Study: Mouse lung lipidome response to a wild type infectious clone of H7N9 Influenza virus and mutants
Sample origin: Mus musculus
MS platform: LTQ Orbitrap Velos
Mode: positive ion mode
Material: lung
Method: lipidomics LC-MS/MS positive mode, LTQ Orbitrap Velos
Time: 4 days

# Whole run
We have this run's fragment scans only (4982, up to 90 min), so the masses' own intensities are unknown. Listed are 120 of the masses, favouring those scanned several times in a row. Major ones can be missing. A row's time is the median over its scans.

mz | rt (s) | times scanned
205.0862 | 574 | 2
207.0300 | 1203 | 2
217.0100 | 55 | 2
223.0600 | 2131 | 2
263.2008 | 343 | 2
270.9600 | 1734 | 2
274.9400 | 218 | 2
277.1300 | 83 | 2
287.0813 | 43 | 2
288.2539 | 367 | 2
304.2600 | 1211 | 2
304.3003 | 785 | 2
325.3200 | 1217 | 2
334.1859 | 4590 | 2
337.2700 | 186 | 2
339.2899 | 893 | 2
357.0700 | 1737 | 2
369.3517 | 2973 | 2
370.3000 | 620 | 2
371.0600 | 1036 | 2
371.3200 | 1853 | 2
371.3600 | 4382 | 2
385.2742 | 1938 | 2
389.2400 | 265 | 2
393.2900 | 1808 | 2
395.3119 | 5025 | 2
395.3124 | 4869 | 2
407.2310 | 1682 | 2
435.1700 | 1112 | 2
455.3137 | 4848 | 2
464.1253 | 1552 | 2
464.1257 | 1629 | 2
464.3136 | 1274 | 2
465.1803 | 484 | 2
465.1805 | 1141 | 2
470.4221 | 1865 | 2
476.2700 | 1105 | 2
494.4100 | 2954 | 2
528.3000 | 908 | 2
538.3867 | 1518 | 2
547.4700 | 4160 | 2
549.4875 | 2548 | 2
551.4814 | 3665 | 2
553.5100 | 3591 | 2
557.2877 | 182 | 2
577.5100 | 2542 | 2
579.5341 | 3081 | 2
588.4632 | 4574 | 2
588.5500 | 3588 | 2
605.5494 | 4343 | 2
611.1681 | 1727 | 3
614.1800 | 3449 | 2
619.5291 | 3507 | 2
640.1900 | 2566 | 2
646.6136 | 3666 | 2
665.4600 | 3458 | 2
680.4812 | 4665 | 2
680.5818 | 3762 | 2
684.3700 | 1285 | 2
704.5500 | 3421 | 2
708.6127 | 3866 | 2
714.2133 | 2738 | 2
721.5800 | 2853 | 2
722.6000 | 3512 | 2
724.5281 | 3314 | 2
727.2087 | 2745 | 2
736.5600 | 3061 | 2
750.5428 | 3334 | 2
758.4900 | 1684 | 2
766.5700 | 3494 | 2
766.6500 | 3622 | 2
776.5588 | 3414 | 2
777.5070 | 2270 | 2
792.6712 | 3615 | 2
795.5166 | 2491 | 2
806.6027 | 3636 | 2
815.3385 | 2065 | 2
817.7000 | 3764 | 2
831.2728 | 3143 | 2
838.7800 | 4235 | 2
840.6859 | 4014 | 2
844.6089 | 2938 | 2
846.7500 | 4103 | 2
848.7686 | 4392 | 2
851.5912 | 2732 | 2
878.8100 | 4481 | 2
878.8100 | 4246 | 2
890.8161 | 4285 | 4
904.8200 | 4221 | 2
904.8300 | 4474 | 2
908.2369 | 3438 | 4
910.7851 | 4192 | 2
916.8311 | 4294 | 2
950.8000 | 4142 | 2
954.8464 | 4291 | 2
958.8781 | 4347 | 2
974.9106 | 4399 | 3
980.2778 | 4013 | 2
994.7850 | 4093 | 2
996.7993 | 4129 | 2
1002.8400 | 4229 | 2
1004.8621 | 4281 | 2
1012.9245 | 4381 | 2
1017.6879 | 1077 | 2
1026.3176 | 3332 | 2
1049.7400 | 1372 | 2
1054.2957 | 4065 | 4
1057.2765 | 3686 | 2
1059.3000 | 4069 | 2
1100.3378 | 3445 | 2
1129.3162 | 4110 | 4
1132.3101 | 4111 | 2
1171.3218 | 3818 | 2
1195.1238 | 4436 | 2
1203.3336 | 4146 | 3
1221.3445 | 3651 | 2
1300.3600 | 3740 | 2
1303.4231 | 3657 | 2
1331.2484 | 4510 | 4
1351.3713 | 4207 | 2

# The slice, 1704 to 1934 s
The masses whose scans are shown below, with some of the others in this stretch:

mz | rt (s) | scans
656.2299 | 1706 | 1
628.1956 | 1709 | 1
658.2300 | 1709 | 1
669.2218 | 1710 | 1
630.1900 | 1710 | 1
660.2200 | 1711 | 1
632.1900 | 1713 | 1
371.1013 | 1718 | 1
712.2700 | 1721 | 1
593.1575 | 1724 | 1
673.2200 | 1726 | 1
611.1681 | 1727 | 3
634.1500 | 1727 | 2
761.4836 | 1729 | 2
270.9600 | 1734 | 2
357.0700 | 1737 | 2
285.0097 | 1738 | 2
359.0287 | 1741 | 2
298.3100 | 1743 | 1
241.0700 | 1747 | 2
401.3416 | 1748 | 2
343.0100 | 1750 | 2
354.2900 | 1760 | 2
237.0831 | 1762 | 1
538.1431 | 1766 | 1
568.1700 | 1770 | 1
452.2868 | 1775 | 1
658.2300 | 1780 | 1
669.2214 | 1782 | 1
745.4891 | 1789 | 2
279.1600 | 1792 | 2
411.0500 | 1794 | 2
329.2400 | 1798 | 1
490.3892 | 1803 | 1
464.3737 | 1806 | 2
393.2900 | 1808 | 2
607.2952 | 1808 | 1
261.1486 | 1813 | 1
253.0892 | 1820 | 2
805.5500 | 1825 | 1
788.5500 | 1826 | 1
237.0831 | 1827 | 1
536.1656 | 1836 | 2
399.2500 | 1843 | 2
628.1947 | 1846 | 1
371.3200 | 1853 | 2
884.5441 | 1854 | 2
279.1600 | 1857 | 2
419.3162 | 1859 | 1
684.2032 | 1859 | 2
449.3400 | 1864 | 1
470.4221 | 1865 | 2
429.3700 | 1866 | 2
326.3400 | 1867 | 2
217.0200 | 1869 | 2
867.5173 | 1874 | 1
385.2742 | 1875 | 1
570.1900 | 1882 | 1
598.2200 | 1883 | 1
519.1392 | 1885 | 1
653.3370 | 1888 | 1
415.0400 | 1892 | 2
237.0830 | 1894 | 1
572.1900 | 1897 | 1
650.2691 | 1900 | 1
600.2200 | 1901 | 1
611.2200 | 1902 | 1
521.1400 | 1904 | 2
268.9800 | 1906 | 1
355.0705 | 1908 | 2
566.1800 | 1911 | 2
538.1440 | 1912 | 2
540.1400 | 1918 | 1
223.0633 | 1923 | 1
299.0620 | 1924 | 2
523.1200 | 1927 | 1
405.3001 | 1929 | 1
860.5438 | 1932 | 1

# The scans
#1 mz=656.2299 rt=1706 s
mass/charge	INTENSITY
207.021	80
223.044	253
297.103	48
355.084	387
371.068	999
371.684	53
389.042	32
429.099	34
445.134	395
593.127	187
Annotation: Reads as siloxane background ion. A better scan would help confirm this.

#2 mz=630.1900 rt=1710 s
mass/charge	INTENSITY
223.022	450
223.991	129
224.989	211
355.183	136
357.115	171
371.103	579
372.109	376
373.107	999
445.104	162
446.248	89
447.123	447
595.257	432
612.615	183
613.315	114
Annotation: Formula candidates: C27H33N3NaO13+ 0.11.

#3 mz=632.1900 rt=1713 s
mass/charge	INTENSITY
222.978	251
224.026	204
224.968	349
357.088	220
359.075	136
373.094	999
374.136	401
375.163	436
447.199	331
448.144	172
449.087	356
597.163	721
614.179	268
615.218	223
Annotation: C26H32F2N3O13+ fits the precursor's mass; [M+H]+ of C26H31F2N3O13. Structure not assigned.
Peak assignments: 614.179 C26H30F2N3O12+ (H2O lost)

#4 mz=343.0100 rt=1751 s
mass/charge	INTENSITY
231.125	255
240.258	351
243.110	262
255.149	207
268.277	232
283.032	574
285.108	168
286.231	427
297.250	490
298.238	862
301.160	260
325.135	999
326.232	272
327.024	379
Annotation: Reads as inorganic or metal-containing ion. A better scan would help confirm this.

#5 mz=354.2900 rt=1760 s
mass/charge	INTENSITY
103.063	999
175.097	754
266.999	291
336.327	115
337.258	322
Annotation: Reads as siloxane background ion. A better scan would help confirm this.

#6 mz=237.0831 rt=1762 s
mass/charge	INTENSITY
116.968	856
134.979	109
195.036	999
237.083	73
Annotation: Reads as inorganic or metal-containing ion.

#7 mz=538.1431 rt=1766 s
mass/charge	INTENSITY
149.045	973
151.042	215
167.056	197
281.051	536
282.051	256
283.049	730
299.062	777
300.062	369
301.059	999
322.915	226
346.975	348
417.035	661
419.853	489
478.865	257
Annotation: No annotation.

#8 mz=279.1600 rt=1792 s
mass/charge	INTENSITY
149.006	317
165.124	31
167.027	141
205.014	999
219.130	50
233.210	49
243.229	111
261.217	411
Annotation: Best ion formula, uncertain: C16H23O4+. A better scan would help confirm this. Some main peaks are unassigned, so the spectrum may be mixed.

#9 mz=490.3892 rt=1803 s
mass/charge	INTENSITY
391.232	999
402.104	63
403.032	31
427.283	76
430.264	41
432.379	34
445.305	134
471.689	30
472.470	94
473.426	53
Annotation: Best ion formula, uncertain: C30H52NO4+. Some main peaks are unassigned, so the spectrum may be mixed.

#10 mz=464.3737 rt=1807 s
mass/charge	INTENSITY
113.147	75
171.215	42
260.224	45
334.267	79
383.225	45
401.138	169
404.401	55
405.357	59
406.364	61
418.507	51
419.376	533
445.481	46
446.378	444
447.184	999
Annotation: Best ion formula, uncertain: C28H50NO4+. A better scan would help confirm this. Some main peaks are unassigned, so the spectrum may be mixed.

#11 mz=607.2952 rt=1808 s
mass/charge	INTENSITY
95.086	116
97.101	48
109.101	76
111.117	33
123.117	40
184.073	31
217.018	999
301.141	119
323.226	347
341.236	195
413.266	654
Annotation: Low-mass fragments fit 109.101 C8H13+, 95.086 C7H11+.

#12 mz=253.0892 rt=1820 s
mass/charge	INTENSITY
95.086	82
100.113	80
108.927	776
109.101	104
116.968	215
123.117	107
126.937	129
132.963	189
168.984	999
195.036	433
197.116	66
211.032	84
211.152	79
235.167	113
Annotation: Low-mass fragments fit 123.117 C9H15+, 109.101 C8H13+, 95.086 C7H11+.

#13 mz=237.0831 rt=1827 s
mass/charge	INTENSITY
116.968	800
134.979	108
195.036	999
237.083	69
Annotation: Reads as inorganic or metal-containing ion.

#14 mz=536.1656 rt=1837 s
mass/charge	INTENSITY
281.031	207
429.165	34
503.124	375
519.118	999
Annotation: Reads as siloxane background ion. A better scan would help confirm this.

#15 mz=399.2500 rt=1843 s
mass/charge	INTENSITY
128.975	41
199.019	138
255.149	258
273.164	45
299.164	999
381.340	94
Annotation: Ion formula C18H40O7P+; adduct and structure open. A better scan would help confirm this.

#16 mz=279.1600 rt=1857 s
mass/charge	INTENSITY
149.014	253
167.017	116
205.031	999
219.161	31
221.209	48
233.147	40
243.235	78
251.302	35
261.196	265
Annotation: Ion formula C16H23O4+; adduct and structure open. A better scan would help confirm this. Some main peaks are unassigned, so the spectrum may be mixed.

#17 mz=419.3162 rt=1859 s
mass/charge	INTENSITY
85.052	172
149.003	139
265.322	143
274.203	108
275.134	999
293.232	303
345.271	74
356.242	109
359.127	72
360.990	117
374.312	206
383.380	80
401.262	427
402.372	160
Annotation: Best ion formula, uncertain: C26H43O4+. A better scan would help confirm this. Some main peaks are unassigned, so the spectrum may be mixed.

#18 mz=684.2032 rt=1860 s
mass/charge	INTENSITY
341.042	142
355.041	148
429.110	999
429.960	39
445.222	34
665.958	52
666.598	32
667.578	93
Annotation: Reads as siloxane background ion. A better scan would help confirm this.

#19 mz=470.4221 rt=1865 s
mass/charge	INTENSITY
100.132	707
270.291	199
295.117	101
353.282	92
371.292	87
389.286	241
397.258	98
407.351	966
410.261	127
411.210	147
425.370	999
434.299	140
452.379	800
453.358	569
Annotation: Best ion formula, uncertain: C28H56NO4+. A better scan would help confirm this. Some main peaks are unassigned, so the spectrum may be mixed.

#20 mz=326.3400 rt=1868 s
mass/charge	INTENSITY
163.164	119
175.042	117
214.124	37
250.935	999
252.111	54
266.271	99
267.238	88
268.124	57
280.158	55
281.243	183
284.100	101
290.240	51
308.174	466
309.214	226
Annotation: Best ion formula, uncertain: C21H44NO+. A better scan would help confirm this. Some main peaks are unassigned, so the spectrum may be mixed.

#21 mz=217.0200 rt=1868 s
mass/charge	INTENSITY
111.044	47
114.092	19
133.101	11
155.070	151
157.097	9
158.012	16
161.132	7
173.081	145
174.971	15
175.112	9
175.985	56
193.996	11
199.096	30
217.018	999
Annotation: Unassigned.

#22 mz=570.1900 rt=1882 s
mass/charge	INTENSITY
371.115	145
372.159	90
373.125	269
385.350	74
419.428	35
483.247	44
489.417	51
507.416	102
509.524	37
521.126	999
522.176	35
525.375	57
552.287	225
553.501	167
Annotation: Best ion formula, uncertain: C28H32N3O8S+.

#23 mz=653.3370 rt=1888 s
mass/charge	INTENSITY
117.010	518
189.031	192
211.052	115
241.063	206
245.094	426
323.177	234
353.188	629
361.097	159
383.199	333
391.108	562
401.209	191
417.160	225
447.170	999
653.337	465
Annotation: Best ion formula, uncertain: C34H55O8P2+.
Peak assignments: 189.031 C7H10O4P+; 211.052 C10H12O3P+; 241.063 C11H14O4P+; 245.094 C11H18O4P+; 323.177 C18H28O3P+; 353.188 C19H30O4P+; 361.097 C15H23O6P2+; 383.199 C20H32O5P+; 391.108 C16H25O7P2+; 417.160 C19H31O6P2+; 447.170 C20H33O7P2+; 653.337 C34H55O8P2+ precursor

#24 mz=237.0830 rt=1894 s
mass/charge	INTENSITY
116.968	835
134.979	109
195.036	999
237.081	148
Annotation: Reads as inorganic or metal-containing ion.

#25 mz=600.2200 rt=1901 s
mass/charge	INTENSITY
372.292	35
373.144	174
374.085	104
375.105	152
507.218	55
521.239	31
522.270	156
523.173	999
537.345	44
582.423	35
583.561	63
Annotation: Best ion formula, uncertain: C28H32F2N7O4S+.
Peak assignments: 523.173 C26H25F2N6O2S+ (C2H7NO2 lost)

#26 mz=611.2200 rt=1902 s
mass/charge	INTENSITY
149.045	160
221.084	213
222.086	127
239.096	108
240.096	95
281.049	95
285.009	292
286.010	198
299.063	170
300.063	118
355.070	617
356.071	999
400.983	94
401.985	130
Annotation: Reads as siloxane background ion.

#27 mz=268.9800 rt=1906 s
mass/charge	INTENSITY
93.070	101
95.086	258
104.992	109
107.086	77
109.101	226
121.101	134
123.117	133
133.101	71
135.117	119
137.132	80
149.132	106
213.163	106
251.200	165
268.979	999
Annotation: Not annotated.

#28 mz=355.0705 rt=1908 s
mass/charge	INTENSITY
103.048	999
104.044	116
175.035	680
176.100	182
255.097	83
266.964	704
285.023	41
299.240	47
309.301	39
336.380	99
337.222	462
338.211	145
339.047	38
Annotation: Reads as siloxane background ion. A better scan would help confirm this.

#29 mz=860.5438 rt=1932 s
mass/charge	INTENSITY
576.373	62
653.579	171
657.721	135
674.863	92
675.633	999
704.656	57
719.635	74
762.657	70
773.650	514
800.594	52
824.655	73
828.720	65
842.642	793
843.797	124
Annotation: Best ion formula, uncertain: C48H79NO10P+. Some main peaks are unassigned, so the spectrum may be mixed.

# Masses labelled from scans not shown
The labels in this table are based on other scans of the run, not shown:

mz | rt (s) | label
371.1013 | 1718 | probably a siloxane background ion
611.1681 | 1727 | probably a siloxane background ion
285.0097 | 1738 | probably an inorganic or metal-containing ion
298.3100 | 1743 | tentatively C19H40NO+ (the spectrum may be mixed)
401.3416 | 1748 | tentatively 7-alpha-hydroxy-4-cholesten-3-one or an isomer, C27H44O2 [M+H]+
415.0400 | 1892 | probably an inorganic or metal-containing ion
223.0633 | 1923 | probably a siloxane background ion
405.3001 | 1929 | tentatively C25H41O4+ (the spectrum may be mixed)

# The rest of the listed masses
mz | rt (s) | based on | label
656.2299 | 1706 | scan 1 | probably a siloxane background ion
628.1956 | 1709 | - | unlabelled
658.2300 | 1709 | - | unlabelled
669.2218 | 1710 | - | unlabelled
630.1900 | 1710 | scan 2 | unlabelled
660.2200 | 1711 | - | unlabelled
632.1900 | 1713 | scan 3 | probably C26H31F2N3O13 [M+H]+
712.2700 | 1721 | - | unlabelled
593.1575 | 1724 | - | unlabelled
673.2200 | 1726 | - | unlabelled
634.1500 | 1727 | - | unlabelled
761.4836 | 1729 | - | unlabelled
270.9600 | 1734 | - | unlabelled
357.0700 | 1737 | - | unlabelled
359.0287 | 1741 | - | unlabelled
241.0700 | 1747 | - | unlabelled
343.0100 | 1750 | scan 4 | probably an inorganic or metal-containing ion
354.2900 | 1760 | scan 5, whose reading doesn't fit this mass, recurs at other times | unlabelled (perhaps background, or a peak's tail)
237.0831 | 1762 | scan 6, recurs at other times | probably an inorganic or metal-containing ion (perhaps background, or a peak's tail)
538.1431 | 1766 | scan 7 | unlabelled
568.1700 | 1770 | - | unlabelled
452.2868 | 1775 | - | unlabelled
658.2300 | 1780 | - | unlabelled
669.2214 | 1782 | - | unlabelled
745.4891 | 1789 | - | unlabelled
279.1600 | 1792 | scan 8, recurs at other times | tentatively C16H23O4+ (the spectrum may be mixed) (perhaps background, or a peak's tail)
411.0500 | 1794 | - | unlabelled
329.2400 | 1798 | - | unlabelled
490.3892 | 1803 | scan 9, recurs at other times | tentatively C30H52NO4+ (the spectrum may be mixed) (perhaps background, or a peak's tail)
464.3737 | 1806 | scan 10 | tentatively C28H50NO4+ (the spectrum may be mixed)
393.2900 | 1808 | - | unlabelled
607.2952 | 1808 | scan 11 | unlabelled
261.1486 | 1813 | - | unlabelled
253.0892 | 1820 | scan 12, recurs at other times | unlabelled (perhaps background, or a peak's tail)
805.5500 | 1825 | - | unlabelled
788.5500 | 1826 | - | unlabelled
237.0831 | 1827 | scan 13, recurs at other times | probably an inorganic or metal-containing ion (perhaps background, or a peak's tail)
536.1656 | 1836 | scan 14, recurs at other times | probably a siloxane background ion (perhaps background, or a peak's tail)
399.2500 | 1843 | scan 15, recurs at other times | probably C18H40O7P+ (perhaps background, or a peak's tail)
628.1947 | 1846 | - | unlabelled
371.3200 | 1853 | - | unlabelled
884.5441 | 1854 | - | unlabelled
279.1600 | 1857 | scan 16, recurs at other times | probably C16H23O4+ (the spectrum may be mixed) (perhaps background, or a peak's tail)
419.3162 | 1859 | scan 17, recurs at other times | tentatively C26H43O4+ (the spectrum may be mixed) (perhaps background, or a peak's tail)
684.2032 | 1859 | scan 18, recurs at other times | probably a siloxane background ion (perhaps background, or a peak's tail)
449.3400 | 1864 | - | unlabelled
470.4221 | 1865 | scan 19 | tentatively C28H56NO4+ (the spectrum may be mixed)
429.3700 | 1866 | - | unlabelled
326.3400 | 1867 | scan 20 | tentatively C21H44NO+ (the spectrum may be mixed)
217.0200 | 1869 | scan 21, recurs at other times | unlabelled (perhaps background, or a peak's tail)
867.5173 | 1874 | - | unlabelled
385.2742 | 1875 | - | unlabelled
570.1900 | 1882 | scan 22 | tentatively C28H32N3O8S+
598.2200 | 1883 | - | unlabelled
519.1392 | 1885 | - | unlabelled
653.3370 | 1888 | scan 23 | tentatively C34H55O8P2+
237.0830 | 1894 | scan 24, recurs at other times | probably an inorganic or metal-containing ion (perhaps background, or a peak's tail)
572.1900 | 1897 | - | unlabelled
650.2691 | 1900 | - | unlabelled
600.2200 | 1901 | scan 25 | tentatively C28H32F2N7O4S+
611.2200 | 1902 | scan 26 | probably a siloxane background ion
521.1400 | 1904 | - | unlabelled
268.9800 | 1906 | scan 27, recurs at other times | unlabelled (perhaps background, or a peak's tail)
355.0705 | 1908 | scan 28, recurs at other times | probably a siloxane background ion (perhaps background, or a peak's tail)
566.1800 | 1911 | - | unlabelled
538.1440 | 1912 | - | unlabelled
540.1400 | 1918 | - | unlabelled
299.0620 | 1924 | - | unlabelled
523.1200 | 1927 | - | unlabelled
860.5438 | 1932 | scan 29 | tentatively C48H79NO10P+ (the spectrum may be mixed)